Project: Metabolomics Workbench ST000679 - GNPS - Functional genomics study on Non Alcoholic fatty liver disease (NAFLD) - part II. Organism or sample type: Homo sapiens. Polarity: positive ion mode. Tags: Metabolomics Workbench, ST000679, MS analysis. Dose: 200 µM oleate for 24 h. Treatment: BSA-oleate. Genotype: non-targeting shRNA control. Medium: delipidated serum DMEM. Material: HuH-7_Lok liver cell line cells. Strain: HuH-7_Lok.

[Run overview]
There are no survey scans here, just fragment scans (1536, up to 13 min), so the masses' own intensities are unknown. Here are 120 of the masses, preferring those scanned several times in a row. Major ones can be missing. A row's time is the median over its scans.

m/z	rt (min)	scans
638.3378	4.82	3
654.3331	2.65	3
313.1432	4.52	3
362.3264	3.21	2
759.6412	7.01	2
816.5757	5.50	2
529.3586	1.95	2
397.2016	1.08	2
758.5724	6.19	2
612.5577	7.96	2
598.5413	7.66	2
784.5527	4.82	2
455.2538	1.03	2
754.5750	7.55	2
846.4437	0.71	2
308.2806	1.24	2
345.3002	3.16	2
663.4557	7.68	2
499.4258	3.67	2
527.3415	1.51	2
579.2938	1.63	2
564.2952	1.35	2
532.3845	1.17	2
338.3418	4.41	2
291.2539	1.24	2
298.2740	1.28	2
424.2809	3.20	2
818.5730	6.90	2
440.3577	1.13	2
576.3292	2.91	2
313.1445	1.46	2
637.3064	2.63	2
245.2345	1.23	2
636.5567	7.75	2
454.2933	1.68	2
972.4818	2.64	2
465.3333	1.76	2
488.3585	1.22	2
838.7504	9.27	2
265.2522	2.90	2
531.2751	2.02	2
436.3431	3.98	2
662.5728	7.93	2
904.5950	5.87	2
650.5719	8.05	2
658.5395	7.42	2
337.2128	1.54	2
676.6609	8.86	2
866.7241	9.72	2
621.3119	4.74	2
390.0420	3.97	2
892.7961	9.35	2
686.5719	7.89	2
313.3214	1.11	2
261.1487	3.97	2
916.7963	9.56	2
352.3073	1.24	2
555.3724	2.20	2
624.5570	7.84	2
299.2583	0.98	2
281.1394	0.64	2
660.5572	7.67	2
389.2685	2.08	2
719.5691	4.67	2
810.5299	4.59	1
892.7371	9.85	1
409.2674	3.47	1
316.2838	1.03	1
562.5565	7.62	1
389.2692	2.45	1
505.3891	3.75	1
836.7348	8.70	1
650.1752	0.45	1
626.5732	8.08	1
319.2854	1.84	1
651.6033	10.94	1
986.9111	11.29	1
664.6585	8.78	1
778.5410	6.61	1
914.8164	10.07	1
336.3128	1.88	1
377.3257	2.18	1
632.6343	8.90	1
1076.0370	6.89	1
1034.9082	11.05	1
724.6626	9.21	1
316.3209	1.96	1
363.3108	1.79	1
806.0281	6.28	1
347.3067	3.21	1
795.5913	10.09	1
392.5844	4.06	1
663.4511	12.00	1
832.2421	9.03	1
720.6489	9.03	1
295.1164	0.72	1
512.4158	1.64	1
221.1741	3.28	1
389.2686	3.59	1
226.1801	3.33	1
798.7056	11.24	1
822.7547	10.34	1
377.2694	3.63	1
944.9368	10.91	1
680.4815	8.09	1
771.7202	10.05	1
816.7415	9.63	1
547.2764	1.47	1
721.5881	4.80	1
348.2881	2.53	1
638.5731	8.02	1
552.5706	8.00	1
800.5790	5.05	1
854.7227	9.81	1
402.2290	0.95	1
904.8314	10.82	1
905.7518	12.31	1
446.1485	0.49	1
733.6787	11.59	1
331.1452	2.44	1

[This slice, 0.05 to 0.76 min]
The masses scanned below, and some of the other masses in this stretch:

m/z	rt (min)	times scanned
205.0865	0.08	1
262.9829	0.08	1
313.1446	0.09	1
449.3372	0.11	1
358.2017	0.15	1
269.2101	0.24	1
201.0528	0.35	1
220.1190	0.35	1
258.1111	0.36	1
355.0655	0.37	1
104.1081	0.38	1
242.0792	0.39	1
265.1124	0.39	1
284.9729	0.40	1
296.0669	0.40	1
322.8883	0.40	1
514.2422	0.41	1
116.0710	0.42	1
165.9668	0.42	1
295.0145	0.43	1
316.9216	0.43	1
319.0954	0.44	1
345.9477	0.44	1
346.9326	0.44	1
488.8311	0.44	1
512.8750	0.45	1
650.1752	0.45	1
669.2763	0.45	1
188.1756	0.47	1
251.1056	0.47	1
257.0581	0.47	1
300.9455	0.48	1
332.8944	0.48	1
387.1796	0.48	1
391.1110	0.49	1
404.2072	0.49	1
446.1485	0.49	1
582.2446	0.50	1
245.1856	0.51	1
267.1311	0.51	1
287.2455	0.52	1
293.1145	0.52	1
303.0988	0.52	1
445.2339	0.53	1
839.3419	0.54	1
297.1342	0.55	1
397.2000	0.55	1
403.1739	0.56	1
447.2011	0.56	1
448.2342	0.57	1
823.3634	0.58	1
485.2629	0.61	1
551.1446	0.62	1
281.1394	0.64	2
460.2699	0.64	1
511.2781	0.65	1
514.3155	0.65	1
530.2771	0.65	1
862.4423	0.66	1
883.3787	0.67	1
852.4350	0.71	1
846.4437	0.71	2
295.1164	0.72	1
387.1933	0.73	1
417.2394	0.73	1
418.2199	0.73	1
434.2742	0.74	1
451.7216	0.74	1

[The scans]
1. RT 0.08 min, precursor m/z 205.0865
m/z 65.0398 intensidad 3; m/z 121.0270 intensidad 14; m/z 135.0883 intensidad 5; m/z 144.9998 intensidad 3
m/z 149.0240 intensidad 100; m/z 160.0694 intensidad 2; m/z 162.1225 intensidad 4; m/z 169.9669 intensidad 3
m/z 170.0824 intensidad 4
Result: Precursor loses C4H8 to 149.0240. [M+H-H2O]+ of C12H14O4; probably Monobutyl phthalate, CCCCOC(=O)c1ccccc1C(=O)O or a near isomer.
Chance of each structure for C12H14O4 [M+H-H2O]+:
  0.38 Monobutyl phthalate, CCCCOC(=O)c1ccccc1C(=O)O
  0.62 other

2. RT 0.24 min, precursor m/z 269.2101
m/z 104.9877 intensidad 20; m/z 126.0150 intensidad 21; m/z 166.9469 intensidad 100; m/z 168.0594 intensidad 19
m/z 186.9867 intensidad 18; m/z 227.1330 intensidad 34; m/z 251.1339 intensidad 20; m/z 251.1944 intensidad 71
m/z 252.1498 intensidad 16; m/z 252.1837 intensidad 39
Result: Precursor loses NH3 to 252.1837.

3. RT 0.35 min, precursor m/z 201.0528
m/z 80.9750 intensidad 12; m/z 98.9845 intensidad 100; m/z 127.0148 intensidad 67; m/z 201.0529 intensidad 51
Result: Fragment formulas: 127.0148 C2H8O4P+, 98.9845 H4O4P+. C5H14O6P+; most likely C5H13O6P as [M+H]+. No structure assigned.
Chance of each structure for C5H13O6P [M+H]+:
  0.39 2,3-dihydroxypropyl ethyl hydrogen phosphate, CCOP(=O)(O)OCC(O)CO
  0.19 1,3-dihydroxypropan-2-yl ethyl hydrogen phosphate, CCOP(=O)(O)OC(CO)CO
  0.42 other

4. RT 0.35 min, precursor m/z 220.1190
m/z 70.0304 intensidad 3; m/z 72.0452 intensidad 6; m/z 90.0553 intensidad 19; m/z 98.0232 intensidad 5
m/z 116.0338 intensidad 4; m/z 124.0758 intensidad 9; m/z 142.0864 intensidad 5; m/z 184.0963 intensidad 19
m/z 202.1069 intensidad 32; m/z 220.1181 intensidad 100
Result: Assigned ions: 202.1069 C9H16NO4+, 184.0963 C9H14NO3+, 124.0758 C7H10NO+, 98.0232 C4H4NO2+, 90.0553 C3H8NO2+, 72.0452 C3H6NO+. [M+H]+ of pantothenic acid (C9H17NO5); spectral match. CC(C)(CO)C(O)C(=O)NCCC(=O)O. Compound class: Organic oxygen compounds > Organooxygen compounds.

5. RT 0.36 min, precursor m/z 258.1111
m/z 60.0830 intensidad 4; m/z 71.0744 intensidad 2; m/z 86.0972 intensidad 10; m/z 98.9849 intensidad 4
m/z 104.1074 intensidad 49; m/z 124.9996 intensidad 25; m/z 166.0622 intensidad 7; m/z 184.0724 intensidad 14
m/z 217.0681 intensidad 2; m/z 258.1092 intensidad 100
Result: The precursor loses C3H6O2 (methyl acetate or propionic acid) to 184.0724. Diagnostic: 184.0724 phosphocholine head group, 104.1074 choline. C8H20NO6P, seen as [M+H]+. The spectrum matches Glycero-3-phosphocholine, C[N+](C)(C)CCOP(=O)([O-])OCC(O)CO (MSI level 2). (Glycerophospholipids)

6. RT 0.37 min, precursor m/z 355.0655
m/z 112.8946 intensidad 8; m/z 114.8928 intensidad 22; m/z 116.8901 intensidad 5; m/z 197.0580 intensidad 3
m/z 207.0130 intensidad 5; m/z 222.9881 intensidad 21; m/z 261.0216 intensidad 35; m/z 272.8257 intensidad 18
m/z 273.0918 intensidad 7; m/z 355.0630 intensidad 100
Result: Likely inorganic or metal-containing ion.

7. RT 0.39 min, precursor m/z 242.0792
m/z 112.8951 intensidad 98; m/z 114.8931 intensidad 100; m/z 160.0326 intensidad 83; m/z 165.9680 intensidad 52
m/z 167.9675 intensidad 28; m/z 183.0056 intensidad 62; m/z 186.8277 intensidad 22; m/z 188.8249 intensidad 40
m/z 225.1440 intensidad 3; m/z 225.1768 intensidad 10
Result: Precursor loses C3H9N to 183.0056. Ion formula probably C9H17KNO4+. This ion alone may not settle the call.

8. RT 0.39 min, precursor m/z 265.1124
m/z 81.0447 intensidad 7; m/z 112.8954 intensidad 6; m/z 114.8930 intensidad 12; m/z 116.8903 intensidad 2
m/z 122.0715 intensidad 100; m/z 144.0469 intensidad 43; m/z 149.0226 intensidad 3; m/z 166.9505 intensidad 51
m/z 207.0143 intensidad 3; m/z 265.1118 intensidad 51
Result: Assigned ions: 122.0715 C6H8N3+, 81.0447 C4H5N2+. Ion formula C12H17N4OS+; adduct and structure open. Class: Diazines.

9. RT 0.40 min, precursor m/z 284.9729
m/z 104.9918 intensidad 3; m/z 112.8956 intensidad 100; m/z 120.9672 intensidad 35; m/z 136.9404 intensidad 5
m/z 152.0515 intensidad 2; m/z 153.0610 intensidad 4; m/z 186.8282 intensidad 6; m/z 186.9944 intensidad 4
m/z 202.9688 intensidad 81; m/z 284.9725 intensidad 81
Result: Likely inorganic or metal-containing ion.

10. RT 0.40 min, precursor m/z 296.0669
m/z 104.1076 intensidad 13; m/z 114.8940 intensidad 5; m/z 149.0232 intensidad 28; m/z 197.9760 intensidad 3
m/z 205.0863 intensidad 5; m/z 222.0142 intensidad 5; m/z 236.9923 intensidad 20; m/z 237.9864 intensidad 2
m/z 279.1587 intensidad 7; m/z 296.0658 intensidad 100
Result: Comes out with scan 5, and the two masses fit one molecule, C8H20NO6P, as [M+H]+ there and [M+K]+ here. The ion is then C8H20KNO6P+.

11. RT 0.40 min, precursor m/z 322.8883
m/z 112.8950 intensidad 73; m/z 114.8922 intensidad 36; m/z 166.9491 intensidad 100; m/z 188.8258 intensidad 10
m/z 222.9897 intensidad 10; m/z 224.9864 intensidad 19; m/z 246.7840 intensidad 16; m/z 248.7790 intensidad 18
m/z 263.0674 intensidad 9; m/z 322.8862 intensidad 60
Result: Likely inorganic or metal-containing ion.

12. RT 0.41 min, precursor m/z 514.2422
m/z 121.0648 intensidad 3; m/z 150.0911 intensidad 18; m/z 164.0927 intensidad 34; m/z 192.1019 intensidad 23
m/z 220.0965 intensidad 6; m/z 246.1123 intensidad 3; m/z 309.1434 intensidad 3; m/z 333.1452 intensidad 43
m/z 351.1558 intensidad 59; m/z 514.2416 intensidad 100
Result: Likely N-Acetylpuromycin, COc1ccc(CC(NC(C)=O)C(=O)NC2C(CO)OC(n3cnc4c(N(C)C)ncnc43)C2O)cc1 (C24H31N7O6, [M+H]+).
Chance of each structure for C24H31N7O6 [M+H]+:
  0.77 N-Acetylpuromycin, COc1ccc(CC(NC(C)=O)C(=O)NC2C(CO)OC(n3cnc4c(N(C)C)ncnc43)C2O)cc1
  0.23 other

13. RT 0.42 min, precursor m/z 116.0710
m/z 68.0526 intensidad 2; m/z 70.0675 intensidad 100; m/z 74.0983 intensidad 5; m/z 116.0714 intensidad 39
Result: Ion formula C5H10NO2+; adduct and structure open. This scan alone may not settle the call.

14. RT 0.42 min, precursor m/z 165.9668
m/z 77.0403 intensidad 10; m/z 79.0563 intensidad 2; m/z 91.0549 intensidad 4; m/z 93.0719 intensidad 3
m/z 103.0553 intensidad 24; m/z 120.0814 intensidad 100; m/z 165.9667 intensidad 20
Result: No confident match or formula.

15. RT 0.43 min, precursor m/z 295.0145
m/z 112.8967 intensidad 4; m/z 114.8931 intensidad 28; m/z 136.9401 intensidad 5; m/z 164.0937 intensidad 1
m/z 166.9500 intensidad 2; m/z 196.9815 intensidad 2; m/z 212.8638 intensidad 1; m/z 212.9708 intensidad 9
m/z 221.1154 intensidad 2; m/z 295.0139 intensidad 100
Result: Likely inorganic or metal-containing ion.

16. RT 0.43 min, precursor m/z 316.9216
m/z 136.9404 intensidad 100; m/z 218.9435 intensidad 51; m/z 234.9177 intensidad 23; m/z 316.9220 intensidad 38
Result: Probably not a sample metabolite as such: salt cluster ion, C4H9O8PNaK2+.

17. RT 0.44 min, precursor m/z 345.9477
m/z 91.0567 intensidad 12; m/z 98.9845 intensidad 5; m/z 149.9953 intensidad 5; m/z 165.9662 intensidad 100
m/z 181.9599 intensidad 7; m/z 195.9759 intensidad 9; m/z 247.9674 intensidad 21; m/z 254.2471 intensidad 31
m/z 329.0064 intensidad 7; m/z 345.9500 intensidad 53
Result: Likely inorganic or metal-containing ion.

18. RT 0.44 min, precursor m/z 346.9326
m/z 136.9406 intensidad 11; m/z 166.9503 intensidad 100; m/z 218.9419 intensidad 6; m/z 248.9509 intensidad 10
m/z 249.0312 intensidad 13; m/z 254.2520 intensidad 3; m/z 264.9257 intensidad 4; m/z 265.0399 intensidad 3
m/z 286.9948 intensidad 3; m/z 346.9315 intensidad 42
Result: Likely inorganic or metal-containing ion.

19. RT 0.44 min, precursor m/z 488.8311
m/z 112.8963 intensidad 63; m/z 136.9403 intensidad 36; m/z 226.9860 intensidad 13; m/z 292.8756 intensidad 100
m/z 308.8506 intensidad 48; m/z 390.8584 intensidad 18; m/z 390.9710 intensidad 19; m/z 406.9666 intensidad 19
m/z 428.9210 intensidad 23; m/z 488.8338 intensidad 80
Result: Likely inorganic or metal-containing ion.

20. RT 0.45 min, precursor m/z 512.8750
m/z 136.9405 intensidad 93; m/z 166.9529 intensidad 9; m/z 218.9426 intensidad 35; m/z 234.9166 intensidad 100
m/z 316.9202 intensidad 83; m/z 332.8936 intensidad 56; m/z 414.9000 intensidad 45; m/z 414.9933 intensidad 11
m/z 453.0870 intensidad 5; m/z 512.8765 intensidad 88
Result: Likely inorganic or metal-containing ion.

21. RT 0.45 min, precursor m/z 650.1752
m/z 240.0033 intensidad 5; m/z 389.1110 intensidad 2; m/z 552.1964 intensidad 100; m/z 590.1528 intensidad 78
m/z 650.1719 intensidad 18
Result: Precursor loses C2H4O2 to 590.1528, H3PO4 to 552.1964.

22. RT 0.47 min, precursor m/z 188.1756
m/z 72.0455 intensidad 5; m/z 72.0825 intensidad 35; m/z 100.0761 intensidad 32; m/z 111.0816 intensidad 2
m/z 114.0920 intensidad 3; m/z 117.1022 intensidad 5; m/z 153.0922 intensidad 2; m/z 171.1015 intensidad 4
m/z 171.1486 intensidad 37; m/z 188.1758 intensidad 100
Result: Assigned ions: 171.1486 C9H19N2O+, 100.0761 C5H10NO+. [M+H]+ of N1-Acetylspermidine (C9H21N3O); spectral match. CC(=O)NCCCNCCCCN

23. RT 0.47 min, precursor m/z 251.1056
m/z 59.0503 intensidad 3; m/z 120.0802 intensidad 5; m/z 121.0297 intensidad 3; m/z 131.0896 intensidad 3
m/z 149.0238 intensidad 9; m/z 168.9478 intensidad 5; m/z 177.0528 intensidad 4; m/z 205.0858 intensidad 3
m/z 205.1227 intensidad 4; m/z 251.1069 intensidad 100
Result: Fragments with one fitting formula: 59.0503 C3H7O+.

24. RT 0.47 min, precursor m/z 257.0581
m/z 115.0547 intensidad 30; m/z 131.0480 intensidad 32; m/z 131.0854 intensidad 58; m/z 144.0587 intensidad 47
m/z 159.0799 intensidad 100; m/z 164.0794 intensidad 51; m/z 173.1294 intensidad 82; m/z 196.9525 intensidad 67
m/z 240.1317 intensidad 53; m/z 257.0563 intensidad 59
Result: Fragments with one fitting formula: 131.0854 C10H11+, 115.0547 C9H7+.

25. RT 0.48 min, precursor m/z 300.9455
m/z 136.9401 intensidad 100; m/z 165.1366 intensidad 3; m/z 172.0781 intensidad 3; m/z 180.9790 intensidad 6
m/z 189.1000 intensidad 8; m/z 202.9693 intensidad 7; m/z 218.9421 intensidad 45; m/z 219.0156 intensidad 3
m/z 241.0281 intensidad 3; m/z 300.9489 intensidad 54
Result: Likely inorganic or metal-containing ion.

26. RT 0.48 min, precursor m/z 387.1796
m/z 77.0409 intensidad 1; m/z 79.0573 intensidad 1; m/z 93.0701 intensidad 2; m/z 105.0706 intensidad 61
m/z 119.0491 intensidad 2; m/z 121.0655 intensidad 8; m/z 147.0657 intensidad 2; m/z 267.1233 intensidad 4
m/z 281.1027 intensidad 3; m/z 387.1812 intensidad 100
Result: C22H27O6+; most likely C22H26O6 as [M+H]+. No structure assigned.
Chance of each structure for C22H26O6 [M+H]+:
  0.51 Cc1ccc(C2OC3COC(c4ccc(C)cc4)OC3C(C(O)CO)O2)cc1
  0.05 Cc1ccc(C2OCC(C3OC(c4ccc(C)cc4)OC3C(O)CO)O2)cc1
  0.04 Cc1ccc(C2OCC(C(O)C(O)C3COC(c4ccc(C)cc4)O3)O2)cc1
  0.40 other

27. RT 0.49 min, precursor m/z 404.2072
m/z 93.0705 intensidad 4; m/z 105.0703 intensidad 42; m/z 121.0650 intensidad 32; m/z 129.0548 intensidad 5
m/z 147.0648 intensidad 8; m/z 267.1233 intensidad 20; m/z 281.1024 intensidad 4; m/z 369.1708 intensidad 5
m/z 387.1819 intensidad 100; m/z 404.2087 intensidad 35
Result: Elutes with scan 26, and the two masses fit one molecule, C22H26O6, as [M+H]+ there and [M+NH4]+ here. So this ion is probably C22H30NO6+.
Chance of each structure for C22H26O6 [M+NH4]+:
  0.47 Cc1ccc(C2OC3COC(c4ccc(C)cc4)OC3C(C(O)CO)O2)cc1
  0.06 Cc1cccc(C2OC3COC(c4cccc(C)c4)OC3C(C(O)CO)O2)c1
  0.05 Cc1ccccc1C1OC2COC(c3ccccc3C)OC2C(C(O)CO)O1
  0.04 Cc1ccc(C2OCC(C3OC(c4ccc(C)cc4)OC3C(O)CO)O2)cc1
  0.38 other

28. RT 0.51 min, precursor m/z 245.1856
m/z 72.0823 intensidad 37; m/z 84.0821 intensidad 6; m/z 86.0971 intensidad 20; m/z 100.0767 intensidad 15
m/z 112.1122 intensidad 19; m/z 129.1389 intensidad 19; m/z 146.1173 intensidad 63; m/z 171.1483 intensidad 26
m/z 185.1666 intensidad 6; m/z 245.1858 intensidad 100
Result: C12H25N2O3+; most likely C12H24N2O3 as [M+H]+. No structure assigned.

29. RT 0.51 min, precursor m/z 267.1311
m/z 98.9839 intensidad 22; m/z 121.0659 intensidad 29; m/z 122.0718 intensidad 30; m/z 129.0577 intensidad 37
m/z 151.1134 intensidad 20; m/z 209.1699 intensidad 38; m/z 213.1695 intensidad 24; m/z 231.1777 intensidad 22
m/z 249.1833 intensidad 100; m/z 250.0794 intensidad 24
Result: Unknown.

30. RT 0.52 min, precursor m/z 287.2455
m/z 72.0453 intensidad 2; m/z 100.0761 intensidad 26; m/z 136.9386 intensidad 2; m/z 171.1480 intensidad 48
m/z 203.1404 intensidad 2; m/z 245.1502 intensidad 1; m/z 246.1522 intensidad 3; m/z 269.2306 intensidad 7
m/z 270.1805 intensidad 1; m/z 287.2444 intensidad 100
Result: Ion formula probably C14H31N4O2+. This scan alone may not settle the call.

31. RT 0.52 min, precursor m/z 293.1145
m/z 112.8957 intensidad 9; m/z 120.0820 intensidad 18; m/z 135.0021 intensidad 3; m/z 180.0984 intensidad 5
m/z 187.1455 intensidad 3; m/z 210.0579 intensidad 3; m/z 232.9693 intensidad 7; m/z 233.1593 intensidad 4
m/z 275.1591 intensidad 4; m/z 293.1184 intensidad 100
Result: Fragments with one fitting formula: 120.0820 C8H10N+. Commonly read as 120.0820 (phenylalanine immonium), though other structures fit.

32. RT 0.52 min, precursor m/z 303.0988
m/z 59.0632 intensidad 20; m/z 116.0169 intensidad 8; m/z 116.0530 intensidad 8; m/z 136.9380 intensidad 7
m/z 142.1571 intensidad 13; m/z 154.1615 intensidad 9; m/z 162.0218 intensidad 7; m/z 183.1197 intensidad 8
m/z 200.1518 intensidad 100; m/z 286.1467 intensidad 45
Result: Ion formula probably C18H16NaO3+. This ion alone may not settle the call.

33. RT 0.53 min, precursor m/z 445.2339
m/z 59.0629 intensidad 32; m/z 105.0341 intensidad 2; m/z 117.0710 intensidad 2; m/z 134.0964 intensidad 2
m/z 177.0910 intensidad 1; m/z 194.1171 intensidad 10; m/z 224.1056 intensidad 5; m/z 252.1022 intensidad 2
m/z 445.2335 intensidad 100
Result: Ion formula C24H33N2O6+; adduct and structure open. This ion alone may not settle the call.

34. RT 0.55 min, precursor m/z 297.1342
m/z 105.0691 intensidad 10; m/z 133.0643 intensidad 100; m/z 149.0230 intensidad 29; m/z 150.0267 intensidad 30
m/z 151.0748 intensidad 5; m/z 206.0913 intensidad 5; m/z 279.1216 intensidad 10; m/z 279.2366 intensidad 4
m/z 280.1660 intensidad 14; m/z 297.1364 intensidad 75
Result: Ranked ion formulas (unconfirmed): C15H21O6+ 0.90. If right, neutral C15H20O6, [M+H]+. Under C15H21O6+: assigned ions: 279.1216 C15H19O5+, 151.0748 C9H11O2+, 149.0230 C8H5O3+, 133.0643 C9H9O+, 105.0691 C8H9+.

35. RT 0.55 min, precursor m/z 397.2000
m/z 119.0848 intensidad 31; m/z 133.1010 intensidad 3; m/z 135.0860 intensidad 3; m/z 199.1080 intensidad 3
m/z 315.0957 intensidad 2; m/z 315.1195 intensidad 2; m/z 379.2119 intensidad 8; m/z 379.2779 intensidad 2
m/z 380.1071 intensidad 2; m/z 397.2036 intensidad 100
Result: Assigned product ions: 133.1010 C10H13+, 119.0848 C9H11+. Ion formula probably C24H29O5+.

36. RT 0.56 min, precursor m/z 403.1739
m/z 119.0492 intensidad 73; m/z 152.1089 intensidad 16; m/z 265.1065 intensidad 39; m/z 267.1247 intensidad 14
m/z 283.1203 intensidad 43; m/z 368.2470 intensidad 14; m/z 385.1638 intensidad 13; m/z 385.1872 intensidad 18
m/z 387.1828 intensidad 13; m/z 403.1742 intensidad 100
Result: Precursor loses H2O to 385.1638. Ion formula probably C22H27O7+. This scan alone may not settle the call.

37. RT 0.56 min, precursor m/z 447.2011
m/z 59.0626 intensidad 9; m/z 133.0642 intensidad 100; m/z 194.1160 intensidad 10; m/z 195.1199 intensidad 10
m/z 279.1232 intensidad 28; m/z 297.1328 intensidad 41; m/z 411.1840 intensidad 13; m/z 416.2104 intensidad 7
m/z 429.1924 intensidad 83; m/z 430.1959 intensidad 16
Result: Precursor loses H2O to 429.1924. C24H31O8+; most likely C24H30O8 as [M+H]+. No structure assigned.

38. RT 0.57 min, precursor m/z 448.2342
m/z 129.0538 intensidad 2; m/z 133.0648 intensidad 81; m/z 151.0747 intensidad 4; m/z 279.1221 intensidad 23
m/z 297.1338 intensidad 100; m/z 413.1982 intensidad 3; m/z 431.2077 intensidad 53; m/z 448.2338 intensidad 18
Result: C24H34NO7+; most likely C24H30O7 as [M+NH4]+. No structure assigned.

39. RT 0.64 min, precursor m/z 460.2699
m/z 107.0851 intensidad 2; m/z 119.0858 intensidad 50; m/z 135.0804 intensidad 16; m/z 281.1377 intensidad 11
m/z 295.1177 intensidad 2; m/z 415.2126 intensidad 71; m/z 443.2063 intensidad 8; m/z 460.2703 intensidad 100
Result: Precursor loses C2H7N to 415.2126. Ion formula probably C26H38NO6+.

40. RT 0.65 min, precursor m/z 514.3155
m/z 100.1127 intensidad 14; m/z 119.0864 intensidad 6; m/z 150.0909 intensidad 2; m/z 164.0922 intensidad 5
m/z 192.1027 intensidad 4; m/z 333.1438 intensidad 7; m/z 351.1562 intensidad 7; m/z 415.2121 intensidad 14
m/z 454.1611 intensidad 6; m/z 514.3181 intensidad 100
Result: Fragments with one fitting formula: 119.0864 C9H11+, 100.1127 C6H14N+.

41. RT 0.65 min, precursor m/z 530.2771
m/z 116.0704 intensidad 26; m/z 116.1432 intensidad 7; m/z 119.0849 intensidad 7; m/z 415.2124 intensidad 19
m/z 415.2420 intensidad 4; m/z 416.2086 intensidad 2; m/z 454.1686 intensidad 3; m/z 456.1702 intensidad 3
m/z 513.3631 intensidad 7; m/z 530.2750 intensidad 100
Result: Fragments with one fitting formula: 116.1432 C7H18N+, 116.0704 C5H10NO2+.

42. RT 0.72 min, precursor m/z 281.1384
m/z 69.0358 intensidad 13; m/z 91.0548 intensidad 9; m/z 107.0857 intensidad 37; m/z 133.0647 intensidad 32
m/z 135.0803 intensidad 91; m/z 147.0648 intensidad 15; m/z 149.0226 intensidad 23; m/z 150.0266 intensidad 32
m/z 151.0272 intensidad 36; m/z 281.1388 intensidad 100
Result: Precursor loses C6H10O4 to 135.0803. C15H21O5+; most likely C15H20O5 as [M+H]+. No structure assigned.

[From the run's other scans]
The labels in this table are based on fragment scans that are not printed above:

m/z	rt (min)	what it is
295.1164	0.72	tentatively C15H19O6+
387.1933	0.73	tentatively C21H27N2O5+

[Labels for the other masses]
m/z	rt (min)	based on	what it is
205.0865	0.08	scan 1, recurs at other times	likely Monobutyl phthalate or an isomer, C12H14O4 [M+H-H2O]+, usually a lab contaminant (perhaps background, or a peak's tail)
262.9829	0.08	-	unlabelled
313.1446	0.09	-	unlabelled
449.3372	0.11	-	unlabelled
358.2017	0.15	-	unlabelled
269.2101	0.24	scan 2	unlabelled
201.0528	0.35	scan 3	probably C5H13O6P [M+H]+
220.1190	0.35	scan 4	putatively pantothenic acid, C9H17NO5 [M+H]+
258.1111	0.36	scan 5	putatively Glycero-3-phosphocholine, C8H20NO6P [M+H]+
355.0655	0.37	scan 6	probably an inorganic or metal-containing ion
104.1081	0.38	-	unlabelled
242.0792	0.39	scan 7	tentatively C9H17KNO4+
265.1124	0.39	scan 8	C12H17N4OS+
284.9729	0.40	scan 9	probably an inorganic or metal-containing ion
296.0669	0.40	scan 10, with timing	probably [M+K]+ of the molecule that gives 258.1111 (putatively Glycero-3-phosphocholine)
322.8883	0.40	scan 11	probably an inorganic or metal-containing ion
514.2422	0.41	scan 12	likely N-Acetylpuromycin, C24H31N7O6 [M+H]+
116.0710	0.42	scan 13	probably C5H10NO2+
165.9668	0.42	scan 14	unlabelled
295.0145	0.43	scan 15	probably an inorganic or metal-containing ion
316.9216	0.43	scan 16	probably a salt cluster ion
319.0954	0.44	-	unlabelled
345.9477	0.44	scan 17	probably an inorganic or metal-containing ion
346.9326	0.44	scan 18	probably an inorganic or metal-containing ion
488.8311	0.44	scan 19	probably an inorganic or metal-containing ion
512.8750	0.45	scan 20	probably an inorganic or metal-containing ion
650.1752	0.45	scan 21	unlabelled
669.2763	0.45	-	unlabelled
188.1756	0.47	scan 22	putatively N1-Acetylspermidine, C9H21N3O [M+H]+
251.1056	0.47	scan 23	unlabelled
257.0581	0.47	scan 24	unlabelled
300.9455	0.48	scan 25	probably an inorganic or metal-containing ion
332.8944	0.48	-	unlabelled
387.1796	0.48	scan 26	probably C22H26O6 [M+H]+
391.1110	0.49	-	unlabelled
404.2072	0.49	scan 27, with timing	probably [M+NH4]+ of the molecule that gives 387.1796 (C22H26O6)
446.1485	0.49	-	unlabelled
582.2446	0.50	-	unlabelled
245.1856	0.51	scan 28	probably C12H24N2O3 [M+H]+
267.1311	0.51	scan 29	unlabelled
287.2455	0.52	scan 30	tentatively C14H31N4O2+
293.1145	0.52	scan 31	unlabelled
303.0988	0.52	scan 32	tentatively C18H16NaO3+
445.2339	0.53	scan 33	probably C24H33N2O6+
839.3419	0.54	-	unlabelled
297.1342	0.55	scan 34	unlabelled
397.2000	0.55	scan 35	tentatively C24H29O5+
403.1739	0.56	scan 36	tentatively C22H27O7+
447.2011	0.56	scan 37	probably C24H30O8 [M+H]+
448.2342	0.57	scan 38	probably C24H30O7 [M+NH4]+
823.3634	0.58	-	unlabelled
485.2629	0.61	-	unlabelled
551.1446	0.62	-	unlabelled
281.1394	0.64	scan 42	probably C15H20O5 [M+H]+
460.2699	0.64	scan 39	tentatively C26H38NO6+
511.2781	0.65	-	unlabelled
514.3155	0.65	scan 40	unlabelled
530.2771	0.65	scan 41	unlabelled
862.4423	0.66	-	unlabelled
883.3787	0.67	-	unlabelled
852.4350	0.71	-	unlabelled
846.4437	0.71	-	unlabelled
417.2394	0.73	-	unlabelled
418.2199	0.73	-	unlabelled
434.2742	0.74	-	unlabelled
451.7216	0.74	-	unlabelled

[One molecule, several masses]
- At 0.36 min, 2 masses probably come from one molecule, putatively Glycero-3-phosphocholine (C8H20NO6P): 258.1111 [M+H]+ and 296.0669 [M+K]+.
- At 0.48 min, 2 masses probably come from one molecule, C22H26O6: 387.1796 [M+H]+ and 404.2072 [M+NH4]+.